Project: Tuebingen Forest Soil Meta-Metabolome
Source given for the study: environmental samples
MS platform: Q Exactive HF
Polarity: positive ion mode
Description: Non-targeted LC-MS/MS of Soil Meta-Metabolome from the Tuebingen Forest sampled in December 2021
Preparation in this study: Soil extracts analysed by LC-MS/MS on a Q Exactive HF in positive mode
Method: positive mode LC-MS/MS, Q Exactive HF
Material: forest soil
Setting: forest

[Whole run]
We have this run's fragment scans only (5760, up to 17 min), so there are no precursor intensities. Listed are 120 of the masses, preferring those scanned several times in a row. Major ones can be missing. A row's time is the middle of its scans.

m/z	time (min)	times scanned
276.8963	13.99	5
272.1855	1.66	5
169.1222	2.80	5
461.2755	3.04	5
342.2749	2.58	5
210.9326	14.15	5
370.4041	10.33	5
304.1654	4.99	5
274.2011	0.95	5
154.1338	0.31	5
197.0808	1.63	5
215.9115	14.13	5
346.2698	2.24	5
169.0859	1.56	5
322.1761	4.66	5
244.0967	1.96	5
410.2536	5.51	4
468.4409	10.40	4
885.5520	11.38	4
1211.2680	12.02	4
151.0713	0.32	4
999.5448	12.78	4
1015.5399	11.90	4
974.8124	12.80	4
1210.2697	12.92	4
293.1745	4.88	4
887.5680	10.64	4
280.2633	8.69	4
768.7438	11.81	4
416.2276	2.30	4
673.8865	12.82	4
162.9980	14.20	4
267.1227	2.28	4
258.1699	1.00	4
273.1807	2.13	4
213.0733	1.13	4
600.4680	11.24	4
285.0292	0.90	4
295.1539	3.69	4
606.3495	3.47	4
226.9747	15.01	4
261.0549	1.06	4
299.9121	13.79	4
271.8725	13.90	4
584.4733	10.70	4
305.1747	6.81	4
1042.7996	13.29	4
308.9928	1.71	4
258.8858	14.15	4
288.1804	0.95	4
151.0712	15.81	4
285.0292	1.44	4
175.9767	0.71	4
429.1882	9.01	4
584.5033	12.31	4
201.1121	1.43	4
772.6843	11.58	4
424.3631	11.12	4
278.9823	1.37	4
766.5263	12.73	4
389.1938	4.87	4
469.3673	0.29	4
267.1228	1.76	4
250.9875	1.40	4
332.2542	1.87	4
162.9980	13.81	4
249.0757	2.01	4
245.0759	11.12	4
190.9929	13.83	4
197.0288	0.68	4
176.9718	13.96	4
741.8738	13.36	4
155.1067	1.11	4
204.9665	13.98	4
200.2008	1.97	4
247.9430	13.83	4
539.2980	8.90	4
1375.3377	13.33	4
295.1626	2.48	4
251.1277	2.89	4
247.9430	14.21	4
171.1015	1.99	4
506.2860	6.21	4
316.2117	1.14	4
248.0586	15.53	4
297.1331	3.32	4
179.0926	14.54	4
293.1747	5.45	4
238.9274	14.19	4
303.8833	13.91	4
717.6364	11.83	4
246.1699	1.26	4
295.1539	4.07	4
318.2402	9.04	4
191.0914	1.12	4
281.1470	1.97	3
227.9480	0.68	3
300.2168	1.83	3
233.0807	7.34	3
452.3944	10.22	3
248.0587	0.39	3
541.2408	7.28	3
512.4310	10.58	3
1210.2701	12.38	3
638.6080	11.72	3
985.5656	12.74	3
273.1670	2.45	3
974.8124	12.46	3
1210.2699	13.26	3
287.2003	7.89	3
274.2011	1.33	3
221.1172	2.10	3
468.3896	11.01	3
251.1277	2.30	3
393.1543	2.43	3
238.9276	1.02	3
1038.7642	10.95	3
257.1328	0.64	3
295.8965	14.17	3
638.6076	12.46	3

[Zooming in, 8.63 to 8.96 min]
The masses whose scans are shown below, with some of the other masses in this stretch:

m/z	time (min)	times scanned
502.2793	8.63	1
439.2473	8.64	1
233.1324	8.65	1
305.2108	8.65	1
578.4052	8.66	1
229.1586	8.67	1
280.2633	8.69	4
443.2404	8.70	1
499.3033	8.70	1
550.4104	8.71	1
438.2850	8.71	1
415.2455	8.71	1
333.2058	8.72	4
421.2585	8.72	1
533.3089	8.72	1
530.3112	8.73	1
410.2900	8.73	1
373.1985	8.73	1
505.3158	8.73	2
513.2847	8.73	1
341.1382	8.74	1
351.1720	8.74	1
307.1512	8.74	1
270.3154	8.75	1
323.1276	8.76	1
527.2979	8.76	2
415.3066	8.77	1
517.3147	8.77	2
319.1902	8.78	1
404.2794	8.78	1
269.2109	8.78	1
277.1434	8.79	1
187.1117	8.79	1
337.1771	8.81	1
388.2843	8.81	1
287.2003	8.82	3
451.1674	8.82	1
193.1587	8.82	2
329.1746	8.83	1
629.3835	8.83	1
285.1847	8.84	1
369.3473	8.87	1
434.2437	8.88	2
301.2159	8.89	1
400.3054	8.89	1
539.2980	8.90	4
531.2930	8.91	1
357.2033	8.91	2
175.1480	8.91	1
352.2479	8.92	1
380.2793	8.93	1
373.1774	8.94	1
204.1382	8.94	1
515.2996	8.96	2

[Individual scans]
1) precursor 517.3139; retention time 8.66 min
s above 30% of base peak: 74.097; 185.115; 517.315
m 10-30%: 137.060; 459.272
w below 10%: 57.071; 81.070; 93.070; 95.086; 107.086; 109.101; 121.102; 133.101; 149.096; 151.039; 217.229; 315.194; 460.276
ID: Best ion formula, uncertain: C30H45O7+. This spectrum alone may not be enough to confirm it. Some main peaks are unassigned, so the spectrum may be mixed.

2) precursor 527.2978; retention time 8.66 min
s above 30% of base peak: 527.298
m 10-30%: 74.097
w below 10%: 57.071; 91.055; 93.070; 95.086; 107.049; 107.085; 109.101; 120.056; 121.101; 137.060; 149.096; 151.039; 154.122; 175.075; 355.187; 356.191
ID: Best ion formula, uncertain: C29H44NaO7+. This ion alone may not settle the call.

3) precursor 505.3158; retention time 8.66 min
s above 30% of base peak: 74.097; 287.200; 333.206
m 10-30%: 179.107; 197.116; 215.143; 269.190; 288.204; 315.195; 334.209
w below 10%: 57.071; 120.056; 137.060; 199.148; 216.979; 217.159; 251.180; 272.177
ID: Best ion formula, uncertain: C29H45O7+. This spectrum alone may not be enough to confirm it.
Annotated peaks: m/z 333.206 C20H29O4+ | m/z 287.200 C19H27O2+ | m/z 269.190 C19H25O+ | m/z 251.180 C19H23+ | m/z 217.159 C15H21O+ | m/z 215.143 C15H19O+ | m/z 199.148 C15H19+ | m/z 179.107 C11H15O2+ | m/z 137.060 C8H9O2+ | m/z 57.071 C4H9+

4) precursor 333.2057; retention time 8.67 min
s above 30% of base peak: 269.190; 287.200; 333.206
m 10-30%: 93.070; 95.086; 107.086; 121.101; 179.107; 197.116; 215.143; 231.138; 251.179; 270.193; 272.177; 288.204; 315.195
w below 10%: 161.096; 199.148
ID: C20H29O4+; most likely C20H28O4 as [M+H]+. No structure assigned.
Annotated peaks: m/z 333.206 C20H29O4+ (precursor) | m/z 315.195 C20H27O3+ | m/z 272.177 C18H24O2+• | m/z 269.190 C19H25O+ | m/z 251.179 C19H23+ | m/z 231.138 C15H19O2+ | m/z 215.143 C15H19O+ | m/z 199.148 C15H19+ | m/z 179.107 C11H15O2+ | m/z 161.096 C11H13O+ | m/z 107.086 C8H11+ | m/z 95.086 C7H11+ | m/z 93.070 C7H9+

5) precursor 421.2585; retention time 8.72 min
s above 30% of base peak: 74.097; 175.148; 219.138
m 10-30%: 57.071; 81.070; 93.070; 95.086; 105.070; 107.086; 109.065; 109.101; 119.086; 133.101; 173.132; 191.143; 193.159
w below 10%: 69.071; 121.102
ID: Best ion formula, uncertain: C24H37O6+. This ion alone may not settle the call.
Annotated peaks: m/z 219.138 C14H19O2+ | m/z 193.159 C13H21O+ | m/z 191.143 C13H19O+ | m/z 175.148 C13H19+ | m/z 173.132 C13H17+ | m/z 119.086 C9H11+ | m/z 109.101 C8H13+ | m/z 109.065 C7H9O+ | m/z 107.086 C8H11+ | m/z 105.070 C8H9+ | m/z 95.086 C7H11+ | m/z 93.070 C7H9+ | m/z 81.070 C6H9+ | m/z 69.071 C5H9+ | m/z 57.071 C4H9+

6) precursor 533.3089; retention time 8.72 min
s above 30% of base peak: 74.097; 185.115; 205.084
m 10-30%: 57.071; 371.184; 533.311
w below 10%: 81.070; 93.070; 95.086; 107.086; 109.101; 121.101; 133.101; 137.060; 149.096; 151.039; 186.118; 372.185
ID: Best ion formula, uncertain: C30H45O8+. This spectrum alone may not be enough to confirm it. Some main peaks are unassigned, so the spectrum may be mixed.

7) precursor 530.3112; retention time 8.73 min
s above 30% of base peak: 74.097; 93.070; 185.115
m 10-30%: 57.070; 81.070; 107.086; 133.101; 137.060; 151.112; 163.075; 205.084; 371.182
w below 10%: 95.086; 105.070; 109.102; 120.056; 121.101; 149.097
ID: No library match. No formula scored well. Small ions: 151.112 C10H15O+, 120.056 C6H6N3+, 109.102 C8H13+, 107.086 C8H11+, 105.070 C8H9+, 95.086 C7H11+, 93.070 C7H9+, 81.070 C6H9+, 74.097 C4H12N+, 57.070 C4H9+.

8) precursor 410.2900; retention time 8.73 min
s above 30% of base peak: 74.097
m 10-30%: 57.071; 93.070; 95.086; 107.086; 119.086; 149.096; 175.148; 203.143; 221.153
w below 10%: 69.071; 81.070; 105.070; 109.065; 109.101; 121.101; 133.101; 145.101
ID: Composition C23H40NO5+; not identified further.
Annotated peaks: m/z 221.153 C14H21O2+ | m/z 203.143 C14H19O+ | m/z 175.148 C13H19+ | m/z 119.086 C9H11+ | m/z 109.101 C8H13+ | m/z 109.065 C7H9O+ | m/z 107.086 C8H11+ | m/z 105.070 C8H9+ | m/z 95.086 C7H11+ | m/z 93.070 C7H9+ | m/z 81.070 C6H9+ | m/z 69.071 C5H9+ | m/z 57.071 C4H9+

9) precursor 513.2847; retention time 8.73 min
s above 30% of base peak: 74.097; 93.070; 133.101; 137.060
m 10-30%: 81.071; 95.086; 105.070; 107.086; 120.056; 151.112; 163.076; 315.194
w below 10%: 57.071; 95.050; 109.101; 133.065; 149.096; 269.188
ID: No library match. No formula scored well. Small ions: 151.112 C10H15O+, 120.056 C6H6N3+, 109.101 C8H13+, 107.086 C8H11+, 105.070 C8H9+, 95.086 C7H11+, 95.050 C6H7O+, 93.070 C7H9+, 81.071 C6H9+, 74.097 C4H12N+, 57.071 C4H9+.

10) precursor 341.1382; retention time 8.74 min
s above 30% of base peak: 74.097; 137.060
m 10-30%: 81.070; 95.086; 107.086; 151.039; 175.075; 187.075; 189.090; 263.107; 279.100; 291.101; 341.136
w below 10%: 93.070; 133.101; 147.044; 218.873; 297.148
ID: Composition C20H21O5+; not identified further.
Ranked candidates: 0.23 pinoresinol, COc1cc(C2OCC3C(c4ccc(O)c(OC)c4)OCC23)ccc1O as [M+H-H2O]+ | 0.03 COc1cc(C2OCC3C(c4ccc5c(c4)CO5)OCC23)ccc1O as [M+H]+ | 0.74 none of these
Annotated peaks: m/z 341.136 C20H21O5+ (precursor) | m/z 263.107 C18H15O2+ | m/z 175.075 C11H11O2+ | m/z 151.039 C8H7O3+ | m/z 147.044 C9H7O2+ | m/z 137.060 C8H9O2+ | m/z 107.086 C8H11+ | m/z 95.086 C7H11+ | m/z 93.070 C7H9+ | m/z 81.070 C6H9+

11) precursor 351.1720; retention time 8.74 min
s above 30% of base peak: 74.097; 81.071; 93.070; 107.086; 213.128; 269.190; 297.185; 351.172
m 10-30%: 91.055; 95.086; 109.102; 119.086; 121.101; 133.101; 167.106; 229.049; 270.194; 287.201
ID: Best ion formula, uncertain: C20H28ClO3+.
Ranked candidates for C20H27ClO3 [M+H]+: 0.13 CC12CCC3(Cl)C(CCC4=CC(=O)CCC43C)C1CCC2C(=O)O | 0.12 CC1(O)CCC2C3CCC4=CC(=O)CCC4(C)C3(Cl)C(=O)CC21C | 0.04 CC12CCC(=O)C(Cl)=C1CCC1C2C(=O)CC2(C)C1CCC2(C)O | 0.71 none of these
Annotated peaks: m/z 351.172 C20H28ClO3+ (precursor) | m/z 297.185 C20H25O2+ | m/z 287.201 C19H27O2+ | m/z 269.190 C19H25O+ | m/z 213.128 C15H17O+ | m/z 167.106 C10H15O2+ | m/z 119.086 C9H11+ | m/z 109.102 C8H13+ | m/z 107.086 C8H11+ | m/z 95.086 C7H11+ | m/z 93.070 C7H9+ | m/z 91.055 C7H7+ | m/z 81.071 C6H9+

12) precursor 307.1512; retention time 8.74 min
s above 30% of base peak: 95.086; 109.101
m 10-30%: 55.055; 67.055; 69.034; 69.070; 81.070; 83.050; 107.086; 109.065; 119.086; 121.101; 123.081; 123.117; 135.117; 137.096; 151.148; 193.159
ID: Best ion formula, uncertain: C15H24NaO5+.
Annotated peaks: m/z 193.159 C13H21O+ | m/z 151.148 C11H19+ | m/z 137.096 C9H13O+ | m/z 135.117 C10H15+ | m/z 123.117 C9H15+ | m/z 119.086 C9H11+ | m/z 109.101 C8H13+ | m/z 109.065 C7H9O+ | m/z 107.086 C8H11+ | m/z 95.086 C7H11+ | m/z 83.050 C5H7O+ | m/z 81.070 C6H9+ | m/z 69.070 C5H9+ | m/z 69.034 C4H5O+ | m/z 67.055 C5H7+ | m/z 55.055 C4H7+

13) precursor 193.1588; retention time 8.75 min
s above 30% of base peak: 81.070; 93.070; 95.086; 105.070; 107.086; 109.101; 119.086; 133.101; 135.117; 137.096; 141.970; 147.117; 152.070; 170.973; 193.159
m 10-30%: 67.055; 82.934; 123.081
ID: C13H21O+; most likely C13H20O as [M+H]+. No structure assigned.
Annotated peaks: m/z 193.159 C13H21O+ (precursor) | m/z 147.117 C11H15+ | m/z 137.096 C9H13O+ | m/z 135.117 C10H15+ | m/z 119.086 C9H11+ | m/z 109.101 C8H13+ | m/z 107.086 C8H11+ | m/z 105.070 C8H9+ | m/z 95.086 C7H11+ | m/z 93.070 C7H9+ | m/z 81.070 C6H9+ | m/z 67.055 C5H7+

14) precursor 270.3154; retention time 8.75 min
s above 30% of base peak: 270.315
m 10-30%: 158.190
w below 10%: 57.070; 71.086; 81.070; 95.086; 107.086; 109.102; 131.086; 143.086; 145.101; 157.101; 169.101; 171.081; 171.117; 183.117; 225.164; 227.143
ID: Composition C18H40N+; not identified further.

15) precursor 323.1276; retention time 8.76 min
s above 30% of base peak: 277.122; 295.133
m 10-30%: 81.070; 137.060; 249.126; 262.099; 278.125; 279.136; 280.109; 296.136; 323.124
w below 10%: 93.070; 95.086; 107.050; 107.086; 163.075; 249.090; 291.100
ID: Composition C20H19O4+; not identified further.

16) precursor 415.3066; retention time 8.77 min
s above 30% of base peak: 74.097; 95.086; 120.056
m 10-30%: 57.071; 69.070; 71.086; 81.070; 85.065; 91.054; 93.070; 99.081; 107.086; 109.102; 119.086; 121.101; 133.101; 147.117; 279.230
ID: Best formula C24H38N4O2 as [M+H]+; not identified further.
Annotated peaks: m/z 279.230 C16H29N3O+• | m/z 147.117 C11H15+ | m/z 120.056 C6H6N3+ | m/z 119.086 C9H11+ | m/z 109.102 C8H13+ | m/z 107.086 C8H11+ | m/z 99.081 C6H11O+ | m/z 95.086 C7H11+ | m/z 93.070 C7H9+ | m/z 91.054 C7H7+ | m/z 85.065 C5H9O+ | m/z 81.070 C6H9+ | m/z 74.097 C4H12N+ | m/z 71.086 C5H11+ | m/z 69.070 C5H9+ | m/z 57.071 C4H9+

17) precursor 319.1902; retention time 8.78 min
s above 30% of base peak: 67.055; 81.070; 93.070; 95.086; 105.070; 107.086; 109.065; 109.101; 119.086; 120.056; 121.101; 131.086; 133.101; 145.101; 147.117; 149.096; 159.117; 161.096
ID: Composition C19H27O4+; not identified further. This ion alone may not settle the call.
Annotated peaks: m/z 161.096 C11H13O+ | m/z 147.117 C11H15+ | m/z 119.086 C9H11+ | m/z 109.101 C8H13+ | m/z 109.065 C7H9O+ | m/z 107.086 C8H11+ | m/z 105.070 C8H9+ | m/z 95.086 C7H11+ | m/z 93.070 C7H9+ | m/z 81.070 C6H9+ | m/z 67.055 C5H7+

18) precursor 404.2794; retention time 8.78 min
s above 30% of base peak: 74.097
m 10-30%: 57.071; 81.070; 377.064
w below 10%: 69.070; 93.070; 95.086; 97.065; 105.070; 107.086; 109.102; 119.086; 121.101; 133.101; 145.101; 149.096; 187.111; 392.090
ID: Composition C24H38NO4+; not identified further.
Annotated peaks: m/z 119.086 C9H11+ | m/z 109.102 C8H13+ | m/z 107.086 C8H11+ | m/z 105.070 C8H9+ | m/z 97.065 C6H9O+ | m/z 95.086 C7H11+ | m/z 93.070 C7H9+ | m/z 81.070 C6H9+ | m/z 74.097 C4H12N+ | m/z 69.070 C5H9+ | m/z 57.071 C4H9+

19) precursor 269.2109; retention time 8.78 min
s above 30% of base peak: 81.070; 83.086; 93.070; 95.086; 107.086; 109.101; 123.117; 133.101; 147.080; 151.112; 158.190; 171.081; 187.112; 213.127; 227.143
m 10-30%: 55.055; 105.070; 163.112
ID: Composition C16H29O3+; not identified further.
Ranked candidates for C16H28O3 [M+H]+: 0.26 COC(C)(C)CCCC(C)CC=CC(C)=CC(=O)O | 0.20 1alpha,6beta-dihydroxyambrox, CC1(C)CCC(O)C2(C)C1C(O)CC1(C)OCCC12 | 0.09 1alpha,3beta-dihydroxyambrox, CC12CCC3C(C)(C)C(O)CC(O)C3(C)C1CCO2 | 0.45 none of these
Annotated peaks: m/z 151.112 C10H15O+ | m/z 123.117 C9H15+ | m/z 109.101 C8H13+ | m/z 107.086 C8H11+ | m/z 105.070 C8H9+ | m/z 95.086 C7H11+ | m/z 93.070 C7H9+ | m/z 83.086 C6H11+ | m/z 81.070 C6H9+ | m/z 55.055 C4H7+

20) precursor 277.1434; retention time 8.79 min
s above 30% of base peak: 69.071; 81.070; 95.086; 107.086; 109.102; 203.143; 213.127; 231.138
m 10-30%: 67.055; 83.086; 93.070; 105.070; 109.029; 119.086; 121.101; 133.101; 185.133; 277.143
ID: Composition C16H21O4+; not identified further.
Annotated peaks: m/z 277.143 C16H21O4+ (precursor) | m/z 231.138 C15H19O2+ | m/z 213.127 C15H17O+ | m/z 203.143 C14H19O+ | m/z 185.133 C14H17+ | m/z 119.086 C9H11+ | m/z 109.102 C8H13+ | m/z 109.029 C6H5O2+ | m/z 107.086 C8H11+ | m/z 105.070 C8H9+ | m/z 95.086 C7H11+ | m/z 93.070 C7H9+ | m/z 83.086 C6H11+ | m/z 81.070 C6H9+ | m/z 69.071 C5H9+ | m/z 67.055 C5H7+

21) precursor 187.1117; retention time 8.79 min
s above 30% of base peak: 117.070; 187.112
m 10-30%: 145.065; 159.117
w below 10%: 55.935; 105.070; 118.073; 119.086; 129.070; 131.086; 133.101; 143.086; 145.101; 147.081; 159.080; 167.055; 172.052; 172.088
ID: Composition C13H15O+; not identified further.
Annotated peaks: m/z 187.112 C13H15O+ (precursor) | m/z 172.088 C12H12O+• | m/z 159.080 C11H11O+ | m/z 145.065 C10H9O+ | m/z 143.086 C11H11+ | m/z 129.070 C10H9+ | m/z 119.086 C9H11+ | m/z 117.070 C9H9+ | m/z 105.070 C8H9+

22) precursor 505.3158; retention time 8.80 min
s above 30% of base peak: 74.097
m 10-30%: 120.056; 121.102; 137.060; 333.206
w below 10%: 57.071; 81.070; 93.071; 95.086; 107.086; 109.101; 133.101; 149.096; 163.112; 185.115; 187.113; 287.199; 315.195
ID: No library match. No formula scored well. Small ions: 163.112 C11H15O+, 120.056 C6H6N3+, 109.101 C8H13+, 107.086 C8H11+, 95.086 C7H11+, 93.071 C7H9+, 81.070 C6H9+, 74.097 C4H12N+, 57.071 C4H9+.

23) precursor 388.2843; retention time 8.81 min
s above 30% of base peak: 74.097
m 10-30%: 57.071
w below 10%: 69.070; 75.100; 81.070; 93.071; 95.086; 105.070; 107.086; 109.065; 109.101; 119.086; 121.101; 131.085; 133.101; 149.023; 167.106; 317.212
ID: Composition C24H38NO3+; not identified further.
Annotated peaks: m/z 107.086 C8H11+ | m/z 95.086 C7H11+ | m/z 81.070 C6H9+ | m/z 74.097 C4H12N+ | m/z 57.071 C4H9+

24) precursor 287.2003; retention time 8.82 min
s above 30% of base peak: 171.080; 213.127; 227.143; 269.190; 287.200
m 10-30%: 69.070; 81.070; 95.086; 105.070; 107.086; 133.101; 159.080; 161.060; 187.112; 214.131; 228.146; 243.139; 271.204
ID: Composition C19H27O2+; not identified further.
Annotated peaks: m/z 287.200 C19H27O2+ (precursor) | m/z 243.139 C16H19O2+ | m/z 227.143 C16H19O+ | m/z 213.127 C15H17O+ | m/z 187.112 C13H15O+ | m/z 171.080 C12H11O+ | m/z 161.060 C10H9O2+ | m/z 159.080 C11H11O+ | m/z 107.086 C8H11+ | m/z 105.070 C8H9+ | m/z 95.086 C7H11+ | m/z 81.070 C6H9+ | m/z 69.070 C5H9+

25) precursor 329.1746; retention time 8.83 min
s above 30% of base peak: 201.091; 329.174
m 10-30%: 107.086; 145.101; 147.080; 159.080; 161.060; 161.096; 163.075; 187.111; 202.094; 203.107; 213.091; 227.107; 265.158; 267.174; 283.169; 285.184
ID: Composition C20H25O4+; not identified further.
Annotated peaks: m/z 329.174 C20H25O4+ (precursor) | m/z 283.169 C19H23O2+ | m/z 227.107 C15H15O2+ | m/z 213.091 C14H13O2+ | m/z 203.107 C13H15O2+ | m/z 201.091 C13H13O2+ | m/z 187.111 C13H15O+ | m/z 163.075 C10H11O2+ | m/z 161.096 C11H13O+ | m/z 161.060 C10H9O2+ | m/z 159.080 C11H11O+ | m/z 107.086 C8H11+

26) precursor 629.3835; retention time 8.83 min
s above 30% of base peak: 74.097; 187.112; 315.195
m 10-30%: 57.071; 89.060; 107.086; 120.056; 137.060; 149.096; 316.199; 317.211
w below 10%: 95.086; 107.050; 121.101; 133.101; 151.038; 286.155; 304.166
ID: Composition C40H53O6+; not identified further. This ion alone may not settle the call.
Annotated peaks: m/z 317.211 C20H29O3+ | m/z 315.195 C20H27O3+ | m/z 187.112 C13H15O+ | m/z 151.038 C8H7O3+ | m/z 137.060 C8H9O2+ | m/z 107.086 C8H11+ | m/z 107.050 C7H7O+ | m/z 95.086 C7H11+ | m/z 57.071 C4H9+

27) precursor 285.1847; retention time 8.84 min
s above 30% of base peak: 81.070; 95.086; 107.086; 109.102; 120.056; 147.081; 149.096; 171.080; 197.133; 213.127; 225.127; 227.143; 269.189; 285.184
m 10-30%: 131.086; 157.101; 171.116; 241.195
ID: Composition C19H25O2+; not identified further.
Annotated peaks: m/z 285.184 C19H25O2+ (precursor) | m/z 241.195 C18H25+ | m/z 227.143 C16H19O+ | m/z 225.127 C16H17O+ | m/z 213.127 C15H17O+ | m/z 197.133 C15H17+ | m/z 171.116 C13H15+ | m/z 171.080 C12H11O+ | m/z 157.101 C12H13+ | m/z 109.102 C8H13+ | m/z 107.086 C8H11+ | m/z 95.086 C7H11+ | m/z 81.070 C6H9+

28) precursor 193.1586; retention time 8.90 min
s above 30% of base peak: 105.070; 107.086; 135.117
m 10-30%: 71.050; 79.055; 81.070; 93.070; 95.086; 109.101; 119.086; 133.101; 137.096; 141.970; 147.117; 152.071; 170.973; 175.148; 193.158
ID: Composition C13H21O+; not identified further.
Annotated peaks: m/z 193.158 C13H21O+ (precursor) | m/z 175.148 C13H19+ | m/z 147.117 C11H15+ | m/z 137.096 C9H13O+ | m/z 135.117 C10H15+ | m/z 119.086 C9H11+ | m/z 109.101 C8H13+ | m/z 107.086 C8H11+ | m/z 105.070 C8H9+ | m/z 95.086 C7H11+ | m/z 93.070 C7H9+ | m/z 81.070 C6H9+ | m/z 79.055 C6H7+ | m/z 71.050 C4H7O+

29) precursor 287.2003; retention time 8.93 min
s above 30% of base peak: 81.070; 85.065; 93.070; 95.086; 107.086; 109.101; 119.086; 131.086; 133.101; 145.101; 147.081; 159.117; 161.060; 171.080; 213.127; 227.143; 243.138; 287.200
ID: Composition C19H27O2+; not identified further.
Annotated peaks: m/z 287.200 C19H27O2+ (precursor) | m/z 243.138 C16H19O2+ | m/z 213.127 C15H17O+ | m/z 171.080 C12H11O+ | m/z 161.060 C10H9O2+ | m/z 119.086 C9H11+ | m/z 109.101 C8H13+ | m/z 107.086 C8H11+ | m/z 95.086 C7H11+ | m/z 93.070 C7H9+ | m/z 85.065 C5H9O+ | m/z 81.070 C6H9+

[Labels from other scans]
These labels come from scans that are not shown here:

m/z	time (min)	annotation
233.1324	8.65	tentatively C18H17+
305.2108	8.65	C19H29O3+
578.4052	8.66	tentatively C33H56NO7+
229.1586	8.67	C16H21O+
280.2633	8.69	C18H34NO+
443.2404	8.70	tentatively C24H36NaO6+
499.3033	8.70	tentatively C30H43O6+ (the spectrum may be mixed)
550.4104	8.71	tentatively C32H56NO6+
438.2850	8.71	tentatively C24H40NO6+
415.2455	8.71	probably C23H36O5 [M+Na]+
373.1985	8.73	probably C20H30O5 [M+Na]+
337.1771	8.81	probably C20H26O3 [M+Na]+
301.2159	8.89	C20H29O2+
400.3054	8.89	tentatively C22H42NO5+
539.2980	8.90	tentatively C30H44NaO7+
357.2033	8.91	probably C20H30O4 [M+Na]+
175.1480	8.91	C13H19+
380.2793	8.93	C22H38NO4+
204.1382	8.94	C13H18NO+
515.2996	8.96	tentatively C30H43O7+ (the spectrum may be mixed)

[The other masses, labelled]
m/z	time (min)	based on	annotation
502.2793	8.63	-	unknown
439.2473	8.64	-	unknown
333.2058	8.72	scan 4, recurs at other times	probably C20H28O4 [M+H]+ (perhaps background, or a peak's tail)
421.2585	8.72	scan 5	tentatively C24H37O6+
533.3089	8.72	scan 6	tentatively C30H45O8+ (the spectrum may be mixed)
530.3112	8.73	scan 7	unknown
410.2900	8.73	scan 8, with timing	probably [M+NH4]+ of the molecule that gives 415.2455 (C23H36O5)
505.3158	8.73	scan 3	tentatively C29H45O7+
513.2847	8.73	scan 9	unknown
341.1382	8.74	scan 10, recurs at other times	C20H21O5+ (perhaps background, or a peak's tail)
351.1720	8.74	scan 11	tentatively C20H28ClO3+
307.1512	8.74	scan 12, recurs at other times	tentatively C15H24NaO5+ (perhaps background, or a peak's tail)
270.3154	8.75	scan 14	probably C18H40N+
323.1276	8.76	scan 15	probably C20H19O4+
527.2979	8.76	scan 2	tentatively C29H44NaO7+
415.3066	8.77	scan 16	probably C24H38N4O2 [M+H]+
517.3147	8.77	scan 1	tentatively C30H45O7+ (the spectrum may be mixed)
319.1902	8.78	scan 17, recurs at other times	probably C19H27O4+ (perhaps background, or a peak's tail)
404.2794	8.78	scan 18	C24H38NO4+
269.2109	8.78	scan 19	C16H29O3+
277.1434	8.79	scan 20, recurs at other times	C16H21O4+ (perhaps background, or a peak's tail)
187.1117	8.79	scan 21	C13H15O+
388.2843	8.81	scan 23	C24H38NO3+
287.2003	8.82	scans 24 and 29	C19H27O2+
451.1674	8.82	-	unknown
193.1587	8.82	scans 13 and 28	probably C13H20O [M+H]+
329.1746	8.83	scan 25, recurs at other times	C20H25O4+ (perhaps background, or a peak's tail)
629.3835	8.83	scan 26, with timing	probably [2M+H]+ of the molecule that gives 337.1771 (C20H26O3)
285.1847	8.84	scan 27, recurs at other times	C19H25O2+ (perhaps background, or a peak's tail)
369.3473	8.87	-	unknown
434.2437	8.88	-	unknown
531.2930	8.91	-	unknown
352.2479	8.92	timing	probably [M+NH4]+ of the molecule that gives 357.2033 (C20H30O4)
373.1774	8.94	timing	probably [M+K]+ of the molecule that gives 357.2033 (C20H30O4)

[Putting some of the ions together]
- At 8.71 min, 2 masses probably come from one molecule, C23H36O5: 415.2455 [M+Na]+ and 410.2900 [M+NH4]+.
- At 8.81 min, 2 masses probably come from one molecule, C20H26O3: 337.1771 [M+Na]+ and 629.3835 [2M+H]+.
- At 8.91 min, 3 masses probably come from one molecule, C20H30O4: 357.2033 [M+Na]+, 352.2479 [M+NH4]+ and 373.1774 [M+K]+.